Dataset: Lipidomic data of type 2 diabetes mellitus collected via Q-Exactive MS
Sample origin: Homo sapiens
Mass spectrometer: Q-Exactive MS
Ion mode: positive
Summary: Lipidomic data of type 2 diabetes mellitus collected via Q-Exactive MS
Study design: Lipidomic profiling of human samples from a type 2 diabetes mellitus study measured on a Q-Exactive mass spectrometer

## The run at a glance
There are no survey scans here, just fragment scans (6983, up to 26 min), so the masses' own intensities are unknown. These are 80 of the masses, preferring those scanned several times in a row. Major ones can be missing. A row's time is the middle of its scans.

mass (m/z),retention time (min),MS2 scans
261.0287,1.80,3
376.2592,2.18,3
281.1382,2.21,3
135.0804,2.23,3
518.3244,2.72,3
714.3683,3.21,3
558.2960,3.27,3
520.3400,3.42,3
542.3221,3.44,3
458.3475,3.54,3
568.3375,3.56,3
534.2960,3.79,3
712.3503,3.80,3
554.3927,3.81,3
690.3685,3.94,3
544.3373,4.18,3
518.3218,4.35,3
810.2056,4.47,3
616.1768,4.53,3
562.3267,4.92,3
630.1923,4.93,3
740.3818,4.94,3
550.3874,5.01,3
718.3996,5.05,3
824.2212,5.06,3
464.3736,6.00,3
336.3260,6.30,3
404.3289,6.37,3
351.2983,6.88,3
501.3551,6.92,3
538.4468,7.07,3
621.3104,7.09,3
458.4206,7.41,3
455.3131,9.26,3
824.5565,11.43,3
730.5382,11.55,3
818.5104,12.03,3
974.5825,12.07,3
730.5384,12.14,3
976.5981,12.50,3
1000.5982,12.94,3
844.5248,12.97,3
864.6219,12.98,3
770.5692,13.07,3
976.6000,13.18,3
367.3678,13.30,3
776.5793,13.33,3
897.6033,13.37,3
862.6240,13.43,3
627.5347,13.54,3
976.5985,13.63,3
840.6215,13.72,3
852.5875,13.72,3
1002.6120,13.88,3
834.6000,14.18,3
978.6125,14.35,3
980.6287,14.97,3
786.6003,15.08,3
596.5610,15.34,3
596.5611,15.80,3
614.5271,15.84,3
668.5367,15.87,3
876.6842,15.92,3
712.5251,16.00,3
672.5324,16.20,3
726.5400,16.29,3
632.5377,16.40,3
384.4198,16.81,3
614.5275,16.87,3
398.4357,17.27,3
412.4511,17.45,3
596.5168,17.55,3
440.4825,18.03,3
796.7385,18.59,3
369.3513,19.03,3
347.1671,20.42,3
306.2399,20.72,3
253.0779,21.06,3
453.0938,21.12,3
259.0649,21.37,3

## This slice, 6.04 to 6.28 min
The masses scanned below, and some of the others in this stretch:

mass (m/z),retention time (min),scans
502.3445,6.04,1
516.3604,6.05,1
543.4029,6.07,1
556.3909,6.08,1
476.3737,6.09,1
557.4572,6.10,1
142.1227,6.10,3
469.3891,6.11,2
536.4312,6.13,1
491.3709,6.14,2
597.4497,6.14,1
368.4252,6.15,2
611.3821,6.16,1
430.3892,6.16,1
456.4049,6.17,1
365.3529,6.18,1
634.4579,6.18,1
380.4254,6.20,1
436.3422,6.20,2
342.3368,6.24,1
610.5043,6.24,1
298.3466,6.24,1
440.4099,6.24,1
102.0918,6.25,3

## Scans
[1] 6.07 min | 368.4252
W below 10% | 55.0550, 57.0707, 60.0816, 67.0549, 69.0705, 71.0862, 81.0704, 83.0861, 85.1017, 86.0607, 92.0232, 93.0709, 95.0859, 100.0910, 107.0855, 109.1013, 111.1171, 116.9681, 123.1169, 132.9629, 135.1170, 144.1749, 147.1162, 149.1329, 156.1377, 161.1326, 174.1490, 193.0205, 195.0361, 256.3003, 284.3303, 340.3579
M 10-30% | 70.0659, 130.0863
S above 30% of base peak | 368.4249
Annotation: Tentative composition C25H54N+.

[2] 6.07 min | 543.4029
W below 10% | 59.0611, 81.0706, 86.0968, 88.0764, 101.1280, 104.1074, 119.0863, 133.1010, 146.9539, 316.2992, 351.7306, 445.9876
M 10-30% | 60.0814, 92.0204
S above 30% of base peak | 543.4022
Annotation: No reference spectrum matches. Formula: undetermined. Fragments with one fitting formula: 119.0863 C9H11+, 104.1074 C5H14NO+, 88.0764 C4H10NO+, 86.0968 C5H12N+, 81.0706 C6H9+, 60.0814 C3H10N+.

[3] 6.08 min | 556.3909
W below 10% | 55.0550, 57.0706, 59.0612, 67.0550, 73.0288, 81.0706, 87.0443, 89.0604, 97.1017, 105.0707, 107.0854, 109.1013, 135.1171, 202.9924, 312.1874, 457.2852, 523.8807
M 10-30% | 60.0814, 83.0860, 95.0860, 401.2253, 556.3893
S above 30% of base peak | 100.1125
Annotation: Tentative composition C34H55NO3P+. Estimated probability 0.63.
Assigned peaks:
  m/z 556.3893 C34H55NO3P+ (precursor)
  m/z 401.2253 C24H34O3P+
  m/z 109.1013 C8H13+
  m/z 107.0854 C8H11+
  m/z 100.1125 C6H14N+
  m/z 95.0860 C7H11+
  m/z 83.0860 C6H11+
  m/z 81.0706 C6H9+
  m/z 67.0550 C5H7+
  m/z 60.0814 C3H10N+
Possible structures for C34H54NO3P [M+H]+ (probability):
  CC(C)(C)c1cc(C(C)(C)C)c2op(OCCCCCCN)oc3c(C(C)(C)C)cc(C(C)(C)C)cc3c2c1 24%
  none of these 76%

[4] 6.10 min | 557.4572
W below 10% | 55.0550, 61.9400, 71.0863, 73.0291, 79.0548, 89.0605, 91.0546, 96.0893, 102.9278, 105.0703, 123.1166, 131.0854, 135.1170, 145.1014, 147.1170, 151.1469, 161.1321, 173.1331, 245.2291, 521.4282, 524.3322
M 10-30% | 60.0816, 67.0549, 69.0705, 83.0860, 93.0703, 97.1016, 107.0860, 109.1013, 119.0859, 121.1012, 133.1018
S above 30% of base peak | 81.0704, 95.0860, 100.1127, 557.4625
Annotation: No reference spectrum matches. Formula: undetermined. Fragments with one fitting formula: 173.1331 C13H17+, 147.1170 C11H15+, 145.1014 C11H13+, 133.1018 C10H13+, 131.0854 C10H11+, 121.1012 C9H13+, 119.0859 C9H11+, 109.1013 C8H13+, 107.0860 C8H11+, 105.0703 C8H9+, 100.1127 C6H14N+, 97.1016 C7H13+, 95.0860 C7H11+, 93.0703 C7H9+, 91.0546 C7H7+, 83.0860 C6H11+, 81.0704 C6H9+, 79.0548 C6H7+, 73.0291 C3H5O2+, 69.0705 C5H9+, 67.0549 C5H7+.

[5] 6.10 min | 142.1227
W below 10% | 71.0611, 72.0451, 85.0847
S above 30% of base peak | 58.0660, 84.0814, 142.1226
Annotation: C8H16NO+; most likely C8H15NO as [M+H]+. No structure assigned. Estimated probability 0.72.
Assigned peaks:
  m/z 142.1226 C8H16NO+ (precursor)
  m/z 84.0814 C5H10N+ (C3H6O lost)
  m/z 72.0451 C3H6NO+ (C5H10 lost)
  m/z 58.0660 C3H8N+ (C5H8O lost)

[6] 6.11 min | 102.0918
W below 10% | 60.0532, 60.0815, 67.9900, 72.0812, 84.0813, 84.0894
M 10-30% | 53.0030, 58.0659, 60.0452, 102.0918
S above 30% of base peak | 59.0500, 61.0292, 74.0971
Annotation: Tentative composition C5H12NO+. Estimated probability 0.90.
Assigned peaks:
  m/z 102.0918 C5H12NO+ (precursor)
  m/z 74.0971 C4H12N+ (CO lost)
  m/z 72.0812 C4H10N+ (CH2O lost)
  m/z 60.0815 C3H10N+ (C2H2O lost)
  m/z 60.0452 C2H6NO+ (C3H6 lost)
  m/z 59.0500 C3H7O+ (C2H5N lost)
  m/z 58.0659 C3H8N+ (C2H4O lost)

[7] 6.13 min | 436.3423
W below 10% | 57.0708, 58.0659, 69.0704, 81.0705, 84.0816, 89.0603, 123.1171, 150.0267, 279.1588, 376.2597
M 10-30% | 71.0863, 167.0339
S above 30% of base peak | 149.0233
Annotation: C26H46NO4+; most likely C26H42O4 as [M+NH4]+. No structure assigned. Estimated probability 0.90. Class: Benzene and substituted derivatives.
Assigned peaks:
  m/z 167.0339 C8H7O4+
  m/z 149.0233 C8H5O3+
  m/z 123.1171 C9H15+
  m/z 71.0863 C5H11+
  m/z 57.0708 C4H9+
Possible structures for C26H42O4 [M+NH4]+ (probability):
  Dinonyl phthalate, CCCCCCCCCOC(=O)c1ccccc1C(=O)OCCCCCCCCC 11%
  Octyl decyl phthalate, CCCCCCCCCCOC(=O)c1ccccc1C(=O)OCCCCCCCC 5%
  1-O-heptyl 2-O-undecyl benzene-1,2-dicarboxylate, CCCCCCCCCCCOC(=O)c1ccccc1C(=O)OCCCCCCC 4%
  bis(2-ethylheptyl) benzene-1,2-dicarboxylate, CCCCCC(CC)COC(=O)c1ccccc1C(=O)OCC(CC)CCCCC 3%
  none of these 77%

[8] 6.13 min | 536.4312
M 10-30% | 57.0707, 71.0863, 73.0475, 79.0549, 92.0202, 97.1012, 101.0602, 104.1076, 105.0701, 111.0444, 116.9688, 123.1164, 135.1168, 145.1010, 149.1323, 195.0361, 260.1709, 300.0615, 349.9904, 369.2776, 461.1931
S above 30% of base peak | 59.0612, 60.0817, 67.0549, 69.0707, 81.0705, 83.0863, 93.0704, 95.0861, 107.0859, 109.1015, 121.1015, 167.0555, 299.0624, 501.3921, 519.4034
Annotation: Tentative composition C32H58NO5+. Estimated probability 0.55.
Assigned peaks:
  m/z 149.1323 C11H17+
  m/z 145.1010 C11H13+
  m/z 135.1168 C10H15+
  m/z 123.1164 C9H15+
  m/z 121.1015 C9H13+
  m/z 111.0444 C6H7O2+
  m/z 109.1015 C8H13+
  m/z 107.0859 C8H11+
  m/z 105.0701 C8H9+
  m/z 104.1076 C5H14NO+
  m/z 101.0602 C5H9O2+
  m/z 97.1012 C7H13+
  m/z 95.0861 C7H11+
  m/z 93.0704 C7H9+
  m/z 83.0863 C6H11+
  m/z 81.0705 C6H9+
  m/z 79.0549 C6H7+
  m/z 71.0863 C5H11+
  m/z 69.0707 C5H9+
  m/z 67.0549 C5H7+
  m/z 60.0817 C3H10N+
  m/z 57.0707 C4H9+

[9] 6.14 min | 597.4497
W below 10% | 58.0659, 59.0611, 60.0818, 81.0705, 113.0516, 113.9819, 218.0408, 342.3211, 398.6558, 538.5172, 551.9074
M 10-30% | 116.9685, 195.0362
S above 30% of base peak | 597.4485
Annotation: Tentative composition C36H62NaO5+. This ion alone may not settle the call.

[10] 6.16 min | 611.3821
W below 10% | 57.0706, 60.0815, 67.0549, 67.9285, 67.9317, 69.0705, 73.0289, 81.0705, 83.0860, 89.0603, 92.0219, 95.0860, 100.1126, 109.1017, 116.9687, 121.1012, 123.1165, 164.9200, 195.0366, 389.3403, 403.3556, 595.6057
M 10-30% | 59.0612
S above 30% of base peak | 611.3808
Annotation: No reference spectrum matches. Formula: undetermined. Fragments with one fitting formula: 121.1012 C9H13+, 109.1017 C8H13+, 100.1126 C6H14N+, 95.0860 C7H11+, 89.0603 C4H9O2+, 83.0860 C6H11+, 81.0705 C6H9+, 73.0289 C3H5O2+, 69.0705 C5H9+, 67.0549 C5H7+, 60.0815 C3H10N+.

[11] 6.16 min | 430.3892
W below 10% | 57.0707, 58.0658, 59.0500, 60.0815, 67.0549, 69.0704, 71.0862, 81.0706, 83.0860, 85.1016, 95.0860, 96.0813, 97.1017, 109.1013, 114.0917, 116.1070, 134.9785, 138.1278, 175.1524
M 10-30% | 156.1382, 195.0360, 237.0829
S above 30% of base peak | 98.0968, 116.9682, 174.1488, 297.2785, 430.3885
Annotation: C25H52NO4+; most likely C25H51NO4 as [M+H]+. No structure assigned. Estimated probability 0.93. Class: Fatty Acyls.
Assigned peaks:
  m/z 430.3885 C25H52NO4+ (precursor)
  m/z 174.1488 C9H20NO2+
  m/z 156.1382 C9H18NO+
  m/z 116.1070 C6H14NO+
  m/z 114.0917 C6H12NO+
  m/z 109.1013 C8H13+
  m/z 98.0968 C6H12N+
  m/z 95.0860 C7H11+
  m/z 85.1016 C6H13+
  m/z 83.0860 C6H11+
  m/z 81.0706 C6H9+
  m/z 71.0862 C5H11+
  m/z 69.0704 C5H9+
  m/z 59.0500 C3H7O+
  m/z 57.0707 C4H9+
Possible structures for C25H51NO4 [M+H]+ (probability):
  CCCCCCCCCCCCCCCC(=O)OC(C)CN(CC(C)O)CC(C)O (in silico) 19%
  none of these 81%

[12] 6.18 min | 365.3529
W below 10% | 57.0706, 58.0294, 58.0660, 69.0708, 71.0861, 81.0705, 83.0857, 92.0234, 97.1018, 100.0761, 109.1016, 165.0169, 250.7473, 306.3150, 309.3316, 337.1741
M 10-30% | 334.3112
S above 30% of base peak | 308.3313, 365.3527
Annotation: Composition C23H45N2O+; not identified further. Estimated probability 0.95.
Assigned peaks:
  m/z 365.3527 C23H45N2O+ (precursor)
  m/z 334.3112 C22H40NO+ (CH5N lost)
  m/z 308.3313 C21H42N+ (C2H3NO lost)
  m/z 109.1016 C8H13+
  m/z 100.0761 C5H10NO+
  m/z 97.1018 C7H13+
  m/z 83.0857 C6H11+
  m/z 81.0705 C6H9+
  m/z 71.0861 C5H11+
  m/z 69.0708 C5H9+
  m/z 58.0660 C3H8N+
  m/z 58.0294 C2H4NO+
  m/z 57.0706 C4H9+

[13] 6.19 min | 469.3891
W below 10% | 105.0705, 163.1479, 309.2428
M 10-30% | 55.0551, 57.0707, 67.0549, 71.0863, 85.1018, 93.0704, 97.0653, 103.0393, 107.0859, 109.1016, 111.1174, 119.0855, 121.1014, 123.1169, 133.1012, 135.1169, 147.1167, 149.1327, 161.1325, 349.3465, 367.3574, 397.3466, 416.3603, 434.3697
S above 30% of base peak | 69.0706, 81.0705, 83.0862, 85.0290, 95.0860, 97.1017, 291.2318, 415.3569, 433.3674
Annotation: Tentative composition C28H53O5+. This scan alone may not settle the call. Estimated probability 0.72.
Assigned peaks:
  m/z 397.3466 C28H45O+
  m/z 367.3574 C24H47O2+
  m/z 349.3465 C24H45O+
  m/z 309.2428 C19H33O3+
  m/z 163.1479 C12H19+
  m/z 161.1325 C12H17+
  m/z 149.1327 C11H17+
  m/z 147.1167 C11H15+
  m/z 135.1169 C10H15+
  m/z 133.1012 C10H13+
  m/z 123.1169 C9H15+
  m/z 121.1014 C9H13+
  m/z 119.0855 C9H11+
  m/z 111.1174 C8H15+
  m/z 109.1016 C8H13+
  m/z 107.0859 C8H11+
  m/z 105.0705 C8H9+
  m/z 103.0393 C4H7O3+
  m/z 97.1017 C7H13+
  m/z 97.0653 C6H9O+
  m/z 95.0860 C7H11+
  m/z 93.0704 C7H9+
  m/z 85.1018 C6H13+
  m/z 85.0290 C4H5O2+
  m/z 83.0862 C6H11+
  m/z 81.0705 C6H9+
  m/z 71.0863 C5H11+
  m/z 69.0706 C5H9+
  m/z 67.0549 C5H7+
  m/z 57.0707 C4H9+
  m/z 55.0551 C4H7+

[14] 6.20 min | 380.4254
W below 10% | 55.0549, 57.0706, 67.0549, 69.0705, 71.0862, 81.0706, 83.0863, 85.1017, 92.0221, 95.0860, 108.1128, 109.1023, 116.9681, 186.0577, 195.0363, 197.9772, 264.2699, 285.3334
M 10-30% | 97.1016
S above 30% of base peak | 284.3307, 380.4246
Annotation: Composition C26H54N+; not identified further.

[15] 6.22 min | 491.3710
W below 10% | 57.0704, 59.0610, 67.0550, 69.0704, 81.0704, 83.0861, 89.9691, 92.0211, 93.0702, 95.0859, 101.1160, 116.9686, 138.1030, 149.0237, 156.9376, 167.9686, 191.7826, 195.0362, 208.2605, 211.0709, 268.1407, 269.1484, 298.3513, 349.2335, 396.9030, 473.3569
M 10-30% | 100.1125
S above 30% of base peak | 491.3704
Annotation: Tentative composition C28H52NaO5+. This ion alone may not settle the call.

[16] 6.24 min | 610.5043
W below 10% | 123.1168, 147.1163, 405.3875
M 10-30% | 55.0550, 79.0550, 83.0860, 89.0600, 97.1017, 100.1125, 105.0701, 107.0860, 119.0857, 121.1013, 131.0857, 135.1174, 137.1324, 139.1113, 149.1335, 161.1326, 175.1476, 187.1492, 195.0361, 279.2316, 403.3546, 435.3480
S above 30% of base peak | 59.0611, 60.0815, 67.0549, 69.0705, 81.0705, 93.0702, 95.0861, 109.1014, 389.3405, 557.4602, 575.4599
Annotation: Composition C36H68NO6+; not identified further. Estimated probability 0.91.
Assigned peaks:
  m/z 435.3480 C27H47O4+
  m/z 187.1492 C14H19+
  m/z 161.1326 C12H17+
  m/z 149.1335 C11H17+
  m/z 139.1113 C9H15O+
  m/z 137.1324 C10H17+
  m/z 135.1174 C10H15+
  m/z 131.0857 C10H11+
  m/z 123.1168 C9H15+
  m/z 121.1013 C9H13+
  m/z 119.0857 C9H11+
  m/z 109.1014 C8H13+
  m/z 107.0860 C8H11+
  m/z 105.0701 C8H9+
  m/z 97.1017 C7H13+
  m/z 95.0861 C7H11+
  m/z 93.0702 C7H9+
  m/z 83.0860 C6H11+
  m/z 81.0705 C6H9+
  m/z 79.0550 C6H7+
  m/z 69.0705 C5H9+
  m/z 67.0549 C5H7+
  m/z 55.0550 C4H7+

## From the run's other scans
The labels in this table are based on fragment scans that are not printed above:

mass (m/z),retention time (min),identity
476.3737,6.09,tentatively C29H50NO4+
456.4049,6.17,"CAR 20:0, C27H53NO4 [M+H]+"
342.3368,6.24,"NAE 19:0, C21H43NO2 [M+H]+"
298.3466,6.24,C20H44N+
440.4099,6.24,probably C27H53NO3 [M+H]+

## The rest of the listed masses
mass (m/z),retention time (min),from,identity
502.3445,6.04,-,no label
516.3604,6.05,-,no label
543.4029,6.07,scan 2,no label
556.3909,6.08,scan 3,tentatively C34H55NO3P+
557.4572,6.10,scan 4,no label
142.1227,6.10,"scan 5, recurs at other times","probably C8H15NO [M+H]+ (perhaps background, or a peak's tail)"
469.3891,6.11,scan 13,tentatively C28H53O5+
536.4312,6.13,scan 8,tentatively C32H58NO5+
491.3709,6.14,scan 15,tentatively C28H52NaO5+
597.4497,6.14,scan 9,tentatively C36H62NaO5+
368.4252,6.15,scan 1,tentatively C25H54N+
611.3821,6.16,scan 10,no label
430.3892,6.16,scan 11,probably C25H51NO4 [M+H]+
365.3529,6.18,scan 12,C23H45N2O+
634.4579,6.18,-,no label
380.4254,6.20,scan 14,probably C26H54N+
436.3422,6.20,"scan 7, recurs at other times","probably C26H42O4 [M+NH4]+ (perhaps background, or a peak's tail)"
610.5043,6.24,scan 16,C36H68NO6+
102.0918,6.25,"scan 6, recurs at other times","tentatively C5H12NO+ (perhaps background, or a peak's tail)"